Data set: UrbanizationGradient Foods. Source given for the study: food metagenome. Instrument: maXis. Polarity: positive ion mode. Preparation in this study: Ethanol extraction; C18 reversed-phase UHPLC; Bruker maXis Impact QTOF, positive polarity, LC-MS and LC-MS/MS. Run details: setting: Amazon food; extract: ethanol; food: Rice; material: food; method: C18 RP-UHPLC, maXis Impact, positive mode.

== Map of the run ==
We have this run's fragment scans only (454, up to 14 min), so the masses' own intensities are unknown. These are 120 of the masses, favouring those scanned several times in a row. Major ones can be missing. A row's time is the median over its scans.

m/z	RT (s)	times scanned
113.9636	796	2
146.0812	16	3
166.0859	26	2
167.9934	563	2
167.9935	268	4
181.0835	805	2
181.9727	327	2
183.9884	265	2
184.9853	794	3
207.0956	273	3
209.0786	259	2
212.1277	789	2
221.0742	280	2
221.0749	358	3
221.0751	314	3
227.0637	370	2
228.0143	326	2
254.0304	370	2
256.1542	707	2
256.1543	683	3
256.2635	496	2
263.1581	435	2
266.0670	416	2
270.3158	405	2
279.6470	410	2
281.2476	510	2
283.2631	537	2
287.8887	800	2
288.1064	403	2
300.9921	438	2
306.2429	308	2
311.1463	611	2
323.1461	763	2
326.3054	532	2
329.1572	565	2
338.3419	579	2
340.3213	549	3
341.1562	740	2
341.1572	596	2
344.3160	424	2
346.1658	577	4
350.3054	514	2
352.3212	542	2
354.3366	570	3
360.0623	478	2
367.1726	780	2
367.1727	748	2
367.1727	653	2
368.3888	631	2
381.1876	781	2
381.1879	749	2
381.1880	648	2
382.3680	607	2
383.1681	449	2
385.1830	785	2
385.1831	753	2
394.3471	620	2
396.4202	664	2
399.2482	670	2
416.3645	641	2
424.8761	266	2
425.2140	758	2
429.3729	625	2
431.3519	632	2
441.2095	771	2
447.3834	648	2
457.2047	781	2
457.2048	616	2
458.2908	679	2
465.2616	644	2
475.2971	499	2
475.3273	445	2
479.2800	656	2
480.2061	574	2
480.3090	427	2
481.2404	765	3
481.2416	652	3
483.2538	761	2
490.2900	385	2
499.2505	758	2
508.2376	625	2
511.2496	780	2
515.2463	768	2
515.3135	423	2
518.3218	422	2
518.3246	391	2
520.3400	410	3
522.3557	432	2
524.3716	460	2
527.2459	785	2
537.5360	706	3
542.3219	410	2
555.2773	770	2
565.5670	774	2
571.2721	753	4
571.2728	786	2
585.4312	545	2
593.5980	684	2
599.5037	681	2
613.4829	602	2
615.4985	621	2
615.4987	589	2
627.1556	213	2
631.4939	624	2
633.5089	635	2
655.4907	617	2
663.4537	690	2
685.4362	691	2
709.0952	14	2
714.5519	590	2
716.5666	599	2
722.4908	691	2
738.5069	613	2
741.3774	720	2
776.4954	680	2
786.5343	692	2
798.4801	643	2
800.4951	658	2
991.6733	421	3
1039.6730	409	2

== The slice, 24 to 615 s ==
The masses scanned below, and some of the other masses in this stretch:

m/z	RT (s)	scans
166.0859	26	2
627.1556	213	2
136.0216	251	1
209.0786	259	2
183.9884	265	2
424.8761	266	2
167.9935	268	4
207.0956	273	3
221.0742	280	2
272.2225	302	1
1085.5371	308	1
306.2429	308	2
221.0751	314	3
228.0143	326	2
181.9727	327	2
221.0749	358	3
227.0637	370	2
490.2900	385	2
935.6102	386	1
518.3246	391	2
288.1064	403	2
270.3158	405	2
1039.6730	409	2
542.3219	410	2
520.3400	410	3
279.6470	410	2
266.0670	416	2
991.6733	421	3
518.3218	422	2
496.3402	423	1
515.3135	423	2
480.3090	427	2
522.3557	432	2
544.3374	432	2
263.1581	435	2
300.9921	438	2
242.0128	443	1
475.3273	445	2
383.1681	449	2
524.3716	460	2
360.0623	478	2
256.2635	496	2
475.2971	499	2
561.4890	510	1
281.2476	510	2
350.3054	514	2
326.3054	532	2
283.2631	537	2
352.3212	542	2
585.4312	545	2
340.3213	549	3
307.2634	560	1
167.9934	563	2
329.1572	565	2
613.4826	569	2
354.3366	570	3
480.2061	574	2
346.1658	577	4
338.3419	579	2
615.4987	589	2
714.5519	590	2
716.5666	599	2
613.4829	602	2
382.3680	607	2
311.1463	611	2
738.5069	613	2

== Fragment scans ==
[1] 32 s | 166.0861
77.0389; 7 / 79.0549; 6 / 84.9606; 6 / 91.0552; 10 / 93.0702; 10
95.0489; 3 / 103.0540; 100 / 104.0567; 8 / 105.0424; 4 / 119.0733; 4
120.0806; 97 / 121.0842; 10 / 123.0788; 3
Level 2: Phenylalanine | C9H11NO2 | [M+H]+ | NC(Cc1ccccc1)C(=O)O.
Annotated peaks: m/z 120.0806 C8H10N+ phenylalanine immonium; m/z 103.0540 C8H7+ (loss of CH5NO2); m/z 93.0702 C7H9+ (*Cc1ccccc1); m/z 91.0552 C7H7+ benzyl/tropylium; m/z 79.0549 C6H7+ (*c1ccccc1)

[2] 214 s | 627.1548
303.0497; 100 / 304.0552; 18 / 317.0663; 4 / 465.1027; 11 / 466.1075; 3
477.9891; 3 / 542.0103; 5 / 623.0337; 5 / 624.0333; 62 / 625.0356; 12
Composition C27H31O17+; not identified further.
Annotated peaks: m/z 465.1027 C21H21O12+; m/z 317.0663 C16H13O7+; m/z 303.0497 C15H11O7+
Structure candidates, most likely first: Delphinidin 3,5-diglucoside, OCC1OC(Oc2cc3c(OC4OC(CO)C(O)C(O)C4O)cc(O)cc3[o+]c2-c2cc(O)c(O)c(O)c2)C(O)C(O)C1O as [M]+, p=0.18; q-Gal-glu, O=c1c(OC2OC(CO)C(O)C(O)C2O)c(-c2ccc(O)c(O)c2)oc2cc(OC3OC(CO)C(O)C(O)C3O)cc(O)c12 as [M+H]+, p=0.08; not listed, p=0.74

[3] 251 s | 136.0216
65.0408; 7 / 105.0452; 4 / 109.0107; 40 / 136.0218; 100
Composition C7H6NS+; not identified further.
Annotated peaks: m/z 136.0218 precursor; m/z 109.0107 C6H5S+ (loss of HCN)

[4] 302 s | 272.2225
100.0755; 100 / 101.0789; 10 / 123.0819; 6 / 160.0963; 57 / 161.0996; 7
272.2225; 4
C15H30NO3+; most likely C15H29NO3 as [M+H]+. No structure assigned.
Annotated peaks: m/z 272.2225 precursor; m/z 160.0963 C7H14NO3+; m/z 100.0755 C5H10NO+
Structure candidates for C15H29NO3 [M+H]+, most likely first: CCCCCCC(C)OC(=O)CCN1CCOCC1 (in silico), p=0.10; not listed, p=0.90

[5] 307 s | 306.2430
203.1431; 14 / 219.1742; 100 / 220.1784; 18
Composition C19H32NO2+; not identified further. Likely class: Benzene and substituted derivatives.
Annotated peaks: m/z 219.1742 C15H23O+ (loss of C4H9NO); m/z 203.1431 C14H19O+

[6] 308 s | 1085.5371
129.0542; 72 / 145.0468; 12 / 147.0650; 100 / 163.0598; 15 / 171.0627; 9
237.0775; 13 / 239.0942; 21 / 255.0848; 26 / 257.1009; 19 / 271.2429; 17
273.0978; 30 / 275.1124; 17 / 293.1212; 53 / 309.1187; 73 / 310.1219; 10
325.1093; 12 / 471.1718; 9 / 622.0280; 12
Level 3: C50H84O25 | [M+H]+ | Capsianoside ii or isomer | C=CC(C)(CCC=C(C)CCC=C(C)CCC=C(C)COC1OC(C)C(O)C(OC2OC(COC3OC(C)C(O)C(O)C3O)C(O)C(O)C2O)C1O)OC1OC(CO)C(O)C(O)C1OC1OC(CO)C(O)C(O)C1O.
Annotated peaks: m/z 471.1718 C18H31O14+; m/z 309.1187 C12H21O9+; m/z 275.1124 C12H19O7+; m/z 273.0978 C12H17O7+; m/z 271.2429 C20H31+; m/z 257.1009 C12H17O6+; m/z 163.0598 C6H11O5+; m/z 147.0650 C6H11O4+; m/z 129.0542 C6H9O3+

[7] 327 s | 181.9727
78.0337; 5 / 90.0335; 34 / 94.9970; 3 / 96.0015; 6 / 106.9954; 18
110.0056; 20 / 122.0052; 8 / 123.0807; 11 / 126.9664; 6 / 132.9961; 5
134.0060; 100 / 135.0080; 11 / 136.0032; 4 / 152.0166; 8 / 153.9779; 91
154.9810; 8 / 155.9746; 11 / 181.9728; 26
Composition C7H4NOS2+; not identified further. May be an in-source fragment.
Annotated peaks: m/z 181.9728 precursor; m/z 153.9779 C6H4NS2+ (loss of CO); m/z 134.0060 C7H4NS+ (loss of OS); m/z 126.9664 C5H3S2+ (loss of C2HNO); m/z 122.0052 C6H4NS+ (loss of COS); m/z 110.0056 C5H4NS+ (loss of C2OS); m/z 90.0335 C6H4N+ (loss of COS2); m/z 78.0337 C5H4N+

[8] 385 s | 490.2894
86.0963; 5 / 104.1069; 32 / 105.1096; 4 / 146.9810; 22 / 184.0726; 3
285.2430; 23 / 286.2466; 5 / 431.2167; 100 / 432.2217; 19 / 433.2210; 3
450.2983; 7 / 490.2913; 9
Tentative: LPC 14:0 (C22H46NO7P, [M+Na]+).
Annotated peaks: m/z 490.2913 precursor; m/z 431.2167 C19H37NaO7P+ (loss of C3H9N); m/z 285.2430 C17H33O3+; m/z 146.9810 C2H5NaO4P+; m/z 104.1069 C5H14NO+; m/z 86.0963 C5H12N+

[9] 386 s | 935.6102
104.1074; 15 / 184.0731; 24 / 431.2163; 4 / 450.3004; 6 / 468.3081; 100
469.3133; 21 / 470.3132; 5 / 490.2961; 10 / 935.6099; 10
Elutes with scan 8, and the two masses fit one molecule, C22H46NO7P, as [M+Na]+ there and [2M+H]+ here. That would make the ion C44H93N2O14P2+.
Annotated peaks: m/z 935.6099 precursor; m/z 490.2961 C31H40NO4+; m/z 468.3081 C22H47NO7P+; m/z 450.3004 C29H40NO3+; m/z 184.0731 C5H15NO4P+; m/z 104.1074 C5H14NO+

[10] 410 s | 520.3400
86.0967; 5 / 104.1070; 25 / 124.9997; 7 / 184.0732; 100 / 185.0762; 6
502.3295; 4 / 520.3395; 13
LPC 18:2, C26H50NO7P, [M+H]+; lysophosphatidylcholine by its class-specific fragments.
Annotated peaks: m/z 520.3395 precursor; m/z 184.0732 C5H15NO4P+; m/z 124.9997 C2H6O4P+; m/z 104.1070 C5H14NO+; m/z 86.0967 C5H12N+

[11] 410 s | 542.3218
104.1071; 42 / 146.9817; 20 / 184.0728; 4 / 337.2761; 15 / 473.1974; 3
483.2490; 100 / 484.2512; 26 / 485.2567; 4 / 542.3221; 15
Elutes with scan 10, and together they fit one molecule, C26H50NO7P, as [M+H]+ there and [M+Na]+ here. The ion is then C26H50NNaO7P+.
Annotated peaks: m/z 483.2490 C23H41NaO7P+ (loss of C3H9N); m/z 337.2761 C24H35N+•; m/z 146.9817 C2H5NaO4P+; m/z 104.1071 C5H14NO+

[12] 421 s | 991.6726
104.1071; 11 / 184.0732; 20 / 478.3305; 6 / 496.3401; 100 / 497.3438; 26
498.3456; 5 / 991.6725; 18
Composition C48H101N2O14P2+; not identified further.
Annotated peaks: m/z 991.6725 precursor; m/z 184.0732 C5H15NO4P+; m/z 104.1071 C5H14NO+

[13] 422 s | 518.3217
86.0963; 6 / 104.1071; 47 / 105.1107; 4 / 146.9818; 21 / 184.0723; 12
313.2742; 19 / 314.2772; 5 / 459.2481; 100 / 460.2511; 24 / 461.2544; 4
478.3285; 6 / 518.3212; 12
[M+Na]+ of C24H50NO7P. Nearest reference: LPC 16:0; the fit is partial.
Annotated peaks: m/z 518.3212 precursor; m/z 459.2481 C21H41NaO7P+ (loss of C3H9N); m/z 313.2742 C19H37O3+; m/z 146.9818 C2H5NaO4P+; m/z 104.1071 C5H14NO+; m/z 86.0963 C5H12N+

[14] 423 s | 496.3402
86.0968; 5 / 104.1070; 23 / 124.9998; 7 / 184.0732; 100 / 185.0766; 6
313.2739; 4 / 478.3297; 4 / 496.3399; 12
Appears at about the same time as scan 13, and the two masses fit one molecule, C24H50NO7P, as [M+Na]+ there and [M+H]+ here. Lipid: LPC 16:0 (C24H50NO7P, [M+H]+).
Annotated peaks: m/z 496.3399 precursor; m/z 313.2739 C19H37O3+; m/z 184.0732 C5H15NO4P+; m/z 124.9998 C2H6O4P+; m/z 104.1070 C5H14NO+; m/z 86.0968 C5H12N+

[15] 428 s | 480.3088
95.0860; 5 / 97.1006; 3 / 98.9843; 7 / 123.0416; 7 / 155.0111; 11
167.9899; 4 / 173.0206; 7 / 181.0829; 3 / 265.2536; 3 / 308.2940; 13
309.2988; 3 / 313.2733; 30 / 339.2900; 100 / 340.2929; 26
[M+H]+ of LPE 18:1, C23H46NO7P (rule-based lipid annotation).
Annotated peaks: m/z 339.2900 C21H39O3+; m/z 313.2733 C19H37O3+; m/z 308.2940 C20H38NO+; m/z 173.0206 C3H10O6P+; m/z 155.0111 C3H8O5P+; m/z 98.9843 H4O4P+; m/z 95.0860 C7H11+

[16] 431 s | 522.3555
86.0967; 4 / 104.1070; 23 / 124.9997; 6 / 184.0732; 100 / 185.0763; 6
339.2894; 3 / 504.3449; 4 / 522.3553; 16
LPC 18:1, C26H52NO7P, [M+H]+; lysophosphatidylcholine by its class-specific fragments.
Annotated peaks: m/z 522.3553 precursor; m/z 504.3449 C26H51NO6P+ (loss of H2O); m/z 184.0732 C5H15NO4P+; m/z 124.9997 C2H6O4P+; m/z 104.1070 C5H14NO+; m/z 86.0967 C5H12N+

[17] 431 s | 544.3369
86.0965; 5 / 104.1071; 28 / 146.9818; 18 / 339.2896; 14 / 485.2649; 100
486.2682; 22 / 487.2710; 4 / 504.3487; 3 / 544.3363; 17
Appears at about the same time as scan 16, and together they fit one molecule, C26H52NO7P, as [M+H]+ there and [M+Na]+ here. Level 3: C26H52NO7P | [M+Na]+ | LPC 18:1 or isomer.
Annotated peaks: m/z 544.3363 precursor; m/z 485.2649 C23H43NaO7P+ (loss of C3H9N); m/z 339.2896 C21H39O3+; m/z 146.9818 C2H5NaO4P+; m/z 104.1071 C5H14NO+; m/z 86.0965 C5H12N+

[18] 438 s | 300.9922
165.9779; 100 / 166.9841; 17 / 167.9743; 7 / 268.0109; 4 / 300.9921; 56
C14H9N2S3+; most likely C14H8N2S3 as [M+H]+. No structure assigned.
Annotated peaks: m/z 300.9921 precursor; m/z 165.9779 C7H4NS2+
Structure candidates for C14H8N2S3 [M+H]+, most likely first: 2-(1,3-benzothiazol-2-ylsulfanyl)-1,3-benzothiazole, c1ccc2sc(Sc3nc4ccccc4s3)nc2c1, p=0.35; 1-isothiocyanato-4-(4-isothiocyanatophenyl)sulfanylbenzene, S=C=Nc1ccc(Sc2ccc(N=C=S)cc2)cc1, p=0.06; not listed, p=0.59

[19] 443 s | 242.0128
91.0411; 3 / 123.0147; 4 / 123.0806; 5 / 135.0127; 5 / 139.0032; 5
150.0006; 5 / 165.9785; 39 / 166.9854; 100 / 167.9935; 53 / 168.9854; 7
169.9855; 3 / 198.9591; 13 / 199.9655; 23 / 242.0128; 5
C10H12NS3+; most likely C10H11NS3 as [M+H]+. No structure assigned.
Annotated peaks: m/z 242.0128 precursor; m/z 199.9655 C7H6NS3+ (loss of C3H6); m/z 167.9935 C7H6NS2+ (loss of C3H6S); m/z 166.9854 C7H5NS2+•; m/z 165.9785 C7H4NS2+ (loss of C3H8S)

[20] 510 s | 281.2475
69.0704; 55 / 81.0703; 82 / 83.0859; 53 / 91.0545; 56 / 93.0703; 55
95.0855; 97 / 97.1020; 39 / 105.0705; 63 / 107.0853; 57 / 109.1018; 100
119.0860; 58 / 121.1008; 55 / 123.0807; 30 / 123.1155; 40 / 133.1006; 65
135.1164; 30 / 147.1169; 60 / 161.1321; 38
Composition C18H33O2+; not identified further.
Annotated peaks: m/z 147.1169 C11H15+; m/z 135.1164 C10H15+; m/z 133.1006 C10H13+; m/z 121.1008 C9H13+; m/z 119.0860 C9H11+; m/z 109.1018 C8H13+; m/z 107.0853 C8H11+; m/z 105.0705 C8H9+; m/z 97.1020 C7H13+; m/z 95.0855 C7H11+; m/z 93.0703 C7H9+; m/z 91.0545 C7H7+; m/z 83.0859 C6H11+; m/z 81.0703 C6H9+; m/z 69.0704 C5H9+

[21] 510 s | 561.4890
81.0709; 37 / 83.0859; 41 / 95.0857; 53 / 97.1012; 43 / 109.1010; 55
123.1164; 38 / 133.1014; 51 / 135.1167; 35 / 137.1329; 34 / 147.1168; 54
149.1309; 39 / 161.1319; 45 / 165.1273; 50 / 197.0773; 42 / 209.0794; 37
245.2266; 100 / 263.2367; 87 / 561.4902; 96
Composition C36H65O4+; not identified further.
Annotated peaks: m/z 561.4902 precursor; m/z 263.2367 C18H31O+; m/z 245.2266 C18H29+; m/z 165.1273 C11H17O+; m/z 161.1319 C12H17+; m/z 147.1168 C11H15+; m/z 137.1329 C10H17+; m/z 135.1167 C10H15+; m/z 133.1014 C10H13+; m/z 123.1164 C9H15+; m/z 109.1010 C8H13+; m/z 97.1012 C7H13+; m/z 95.0857 C7H11+; m/z 83.0859 C6H11+

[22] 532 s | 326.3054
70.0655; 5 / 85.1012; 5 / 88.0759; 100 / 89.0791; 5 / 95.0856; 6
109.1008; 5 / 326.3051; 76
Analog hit: Ala-C16:0 | CCCCCCCCCCCCCCCC(=O)NC(C)C(=O)O | [M+H]+ | delta -1.9793 | +CH2 -O. Ion C20H40NO2+, neutral C20H39NO2. The scaffold is a hypothesis.
Annotated peaks: m/z 326.3051 precursor; m/z 109.1008 C8H13+; m/z 95.0856 C7H11+; m/z 88.0759 C4H10NO+; m/z 85.1012 C6H13+

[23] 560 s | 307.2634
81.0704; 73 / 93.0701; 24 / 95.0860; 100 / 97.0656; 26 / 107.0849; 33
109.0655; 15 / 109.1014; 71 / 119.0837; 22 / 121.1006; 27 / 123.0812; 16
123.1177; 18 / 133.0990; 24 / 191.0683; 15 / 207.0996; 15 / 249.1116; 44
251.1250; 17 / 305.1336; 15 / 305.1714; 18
Composition C20H35O2+; not identified further.
Annotated peaks: m/z 123.1177 C9H15+; m/z 121.1006 C9H13+; m/z 109.1014 C8H13+; m/z 109.0655 C7H9O+; m/z 107.0849 C8H11+; m/z 97.0656 C6H9O+; m/z 95.0860 C7H11+; m/z 93.0701 C7H9+; m/z 81.0704 C6H9+

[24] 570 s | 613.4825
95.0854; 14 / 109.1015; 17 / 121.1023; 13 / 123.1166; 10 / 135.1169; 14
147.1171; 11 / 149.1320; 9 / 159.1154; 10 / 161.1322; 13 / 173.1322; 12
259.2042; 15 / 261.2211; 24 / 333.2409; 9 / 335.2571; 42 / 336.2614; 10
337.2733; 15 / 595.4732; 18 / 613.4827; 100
C39H65O5+; most likely C39H64O5 as [M+H]+. No structure assigned.
Annotated peaks: m/z 613.4827 precursor; m/z 595.4732 C39H63O4+ (loss of H2O); m/z 337.2733 C21H37O3+; m/z 335.2571 C21H35O3+; m/z 261.2211 C18H29O+; m/z 173.1322 C13H17+; m/z 161.1322 C12H17+; m/z 149.1320 C11H17+; m/z 147.1171 C11H15+; m/z 135.1169 C10H15+; m/z 123.1166 C9H15+; m/z 109.1015 C8H13+; m/z 95.0854 C7H11+

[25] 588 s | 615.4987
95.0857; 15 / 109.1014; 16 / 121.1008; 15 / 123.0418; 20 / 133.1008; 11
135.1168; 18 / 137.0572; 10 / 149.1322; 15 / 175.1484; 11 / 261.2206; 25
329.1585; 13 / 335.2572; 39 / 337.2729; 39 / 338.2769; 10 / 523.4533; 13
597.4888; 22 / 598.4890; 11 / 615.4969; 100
C39H67O5+; most likely C39H66O5 as [M+H]+. No structure assigned.
Annotated peaks: m/z 615.4969 precursor; m/z 597.4888 C39H65O4+ (loss of H2O); m/z 337.2729 C21H37O3+; m/z 335.2572 C21H35O3+; m/z 261.2206 C18H29O+; m/z 175.1484 C13H19+; m/z 149.1322 C11H17+; m/z 135.1168 C10H15+; m/z 133.1008 C10H13+; m/z 121.1008 C9H13+; m/z 109.1014 C8H13+; m/z 95.0857 C7H11+

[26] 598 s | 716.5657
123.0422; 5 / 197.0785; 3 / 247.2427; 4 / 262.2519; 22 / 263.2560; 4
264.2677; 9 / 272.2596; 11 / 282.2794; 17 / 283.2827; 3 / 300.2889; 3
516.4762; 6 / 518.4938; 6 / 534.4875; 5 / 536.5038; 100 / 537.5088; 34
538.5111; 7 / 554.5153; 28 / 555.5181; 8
C40H78NO9+; most likely C40H77NO9 as [M+H]+. No structure assigned.
Annotated peaks: m/z 554.5153 C34H68NO4+; m/z 536.5038 C34H66NO3+; m/z 534.4875 C34H64NO3+; m/z 518.4938 C34H64NO2+; m/z 282.2794 C18H36NO+; m/z 264.2677 C18H34N+; m/z 262.2519 C18H32N+

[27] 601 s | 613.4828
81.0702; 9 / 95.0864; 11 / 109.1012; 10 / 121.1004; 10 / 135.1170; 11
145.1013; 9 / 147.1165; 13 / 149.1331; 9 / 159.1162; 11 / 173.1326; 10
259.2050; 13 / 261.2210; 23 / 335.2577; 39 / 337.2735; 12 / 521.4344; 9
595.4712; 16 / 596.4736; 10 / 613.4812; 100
Composition C39H65O5+; not identified further.
Annotated peaks: m/z 613.4812 precursor; m/z 595.4712 C39H63O4+ (loss of H2O); m/z 521.4344 C36H57O2+ (loss of C3H8O3); m/z 337.2735 C21H37O3+; m/z 335.2577 C21H35O3+; m/z 261.2210 C18H29O+; m/z 259.2050 C18H27O+; m/z 173.1326 C13H17+; m/z 159.1162 C12H15+; m/z 149.1331 C11H17+; m/z 147.1165 C11H15+; m/z 145.1013 C11H13+; m/z 135.1170 C10H15+; m/z 121.1004 C9H13+; m/z 109.1012 C8H13+; m/z 95.0864 C7H11+; m/z 81.0702 C6H9+

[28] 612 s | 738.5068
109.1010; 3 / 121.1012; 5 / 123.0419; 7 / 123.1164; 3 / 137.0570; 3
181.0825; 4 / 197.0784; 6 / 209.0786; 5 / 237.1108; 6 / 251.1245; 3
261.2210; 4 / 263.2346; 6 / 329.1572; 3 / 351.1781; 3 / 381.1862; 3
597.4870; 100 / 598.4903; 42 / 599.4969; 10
PE 36:5, C41H72NO8P, [M+H]+; phosphatidylethanolamine by its class-specific fragments.
Annotated peaks: m/z 597.4870 C39H65O4+; m/z 121.1012 C9H13+

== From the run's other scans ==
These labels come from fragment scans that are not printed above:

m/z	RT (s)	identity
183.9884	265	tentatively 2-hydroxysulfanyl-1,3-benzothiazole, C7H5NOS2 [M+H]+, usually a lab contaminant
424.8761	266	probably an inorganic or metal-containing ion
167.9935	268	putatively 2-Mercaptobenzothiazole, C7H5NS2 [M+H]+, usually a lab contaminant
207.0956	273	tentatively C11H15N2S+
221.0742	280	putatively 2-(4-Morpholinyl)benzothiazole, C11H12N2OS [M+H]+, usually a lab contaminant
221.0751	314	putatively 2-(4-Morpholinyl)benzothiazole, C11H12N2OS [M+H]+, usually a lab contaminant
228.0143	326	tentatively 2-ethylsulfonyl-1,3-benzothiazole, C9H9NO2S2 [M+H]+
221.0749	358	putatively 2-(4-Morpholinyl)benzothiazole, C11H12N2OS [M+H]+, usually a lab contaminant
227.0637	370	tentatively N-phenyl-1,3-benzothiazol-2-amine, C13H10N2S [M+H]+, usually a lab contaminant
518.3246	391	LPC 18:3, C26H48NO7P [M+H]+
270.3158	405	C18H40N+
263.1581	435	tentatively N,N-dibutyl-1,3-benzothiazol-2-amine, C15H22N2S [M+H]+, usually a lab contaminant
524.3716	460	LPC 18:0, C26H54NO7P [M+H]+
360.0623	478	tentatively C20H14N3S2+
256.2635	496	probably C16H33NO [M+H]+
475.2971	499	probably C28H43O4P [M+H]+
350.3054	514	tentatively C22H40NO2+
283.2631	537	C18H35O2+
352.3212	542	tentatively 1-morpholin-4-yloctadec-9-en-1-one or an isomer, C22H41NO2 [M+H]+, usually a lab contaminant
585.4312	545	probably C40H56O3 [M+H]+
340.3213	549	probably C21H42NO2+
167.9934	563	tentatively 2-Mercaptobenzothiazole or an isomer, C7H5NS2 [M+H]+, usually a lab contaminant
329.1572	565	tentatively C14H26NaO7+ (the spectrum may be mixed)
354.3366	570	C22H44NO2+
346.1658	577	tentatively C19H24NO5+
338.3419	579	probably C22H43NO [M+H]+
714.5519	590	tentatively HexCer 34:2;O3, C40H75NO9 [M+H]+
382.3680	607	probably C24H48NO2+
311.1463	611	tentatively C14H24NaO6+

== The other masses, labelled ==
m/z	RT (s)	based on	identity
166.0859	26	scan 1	putatively Phenylalanine, C9H11NO2 [M+H]+
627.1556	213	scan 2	C27H31O17+
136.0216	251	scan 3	C7H6NS+
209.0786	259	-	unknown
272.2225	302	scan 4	probably C15H29NO3 [M+H]+
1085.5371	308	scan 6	tentatively Capsianoside ii or an isomer, C50H84O25 [M+H]+
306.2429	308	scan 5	C19H32NO2+
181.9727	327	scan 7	C7H4NOS2+
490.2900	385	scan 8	tentatively LPC 14:0 or an isomer, C22H46NO7P [M+Na]+
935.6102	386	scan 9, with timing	probably [2M+H]+ of the molecule that gives 490.2900 (tentatively LPC 14:0 or an isomer)
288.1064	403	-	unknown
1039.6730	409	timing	probably [2M+H]+ of the molecule that gives 520.3400 (LPC 18:2)
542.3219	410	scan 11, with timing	probably [M+Na]+ of the molecule that gives 520.3400 (LPC 18:2)
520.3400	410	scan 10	LPC 18:2, C26H50NO7P [M+H]+
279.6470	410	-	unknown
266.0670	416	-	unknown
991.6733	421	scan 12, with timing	probably [2M+H]+ of the molecule that gives 496.3402 (LPC 16:0)
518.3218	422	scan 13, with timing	probably [M+Na]+ of the molecule that gives 496.3402 (LPC 16:0)
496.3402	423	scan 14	LPC 16:0, C24H50NO7P [M+H]+
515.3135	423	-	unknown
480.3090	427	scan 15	LPE 18:1, C23H46NO7P [M+H]+
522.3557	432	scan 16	LPC 18:1, C26H52NO7P [M+H]+
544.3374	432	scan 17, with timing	probably [M+Na]+ of the molecule that gives 522.3557 (LPC 18:1)
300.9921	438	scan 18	probably C14H8N2S3 [M+H]+
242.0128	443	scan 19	probably C10H11NS3 [M+H]+
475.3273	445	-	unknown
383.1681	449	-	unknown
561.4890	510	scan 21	C36H65O4+
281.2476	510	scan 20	C18H33O2+
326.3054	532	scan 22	probably C20H39NO2 [M+H]+
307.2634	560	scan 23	C20H35O2+
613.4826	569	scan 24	probably C39H64O5 [M+H]+
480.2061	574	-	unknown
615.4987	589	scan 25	probably C39H66O5 [M+H]+
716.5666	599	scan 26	probably C40H77NO9 [M+H]+
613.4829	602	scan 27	C39H65O5+
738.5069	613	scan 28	PE 36:5, C41H72NO8P [M+H]+

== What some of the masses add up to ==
- At 385 s, 2 masses probably come from one molecule, tentatively LPC 14:0 or an isomer (C22H46NO7P): 490.2900 [M+Na]+ and 935.6102 [2M+H]+.
- At 410 s, 3 masses probably come from one molecule, LPC 18:2 (C26H50NO7P): 520.3400 [M+H]+, 542.3219 [M+Na]+ and 1039.6730 [2M+H]+.
- At 423 s, 3 masses probably come from one molecule, LPC 16:0 (C24H50NO7P): 496.3402 [M+H]+, 518.3218 [M+Na]+ and 991.6733 [2M+H]+.
- At 432 s, 2 masses probably come from one molecule, LPC 18:1 (C26H52NO7P): 522.3557 [M+H]+ and 544.3374 [M+Na]+.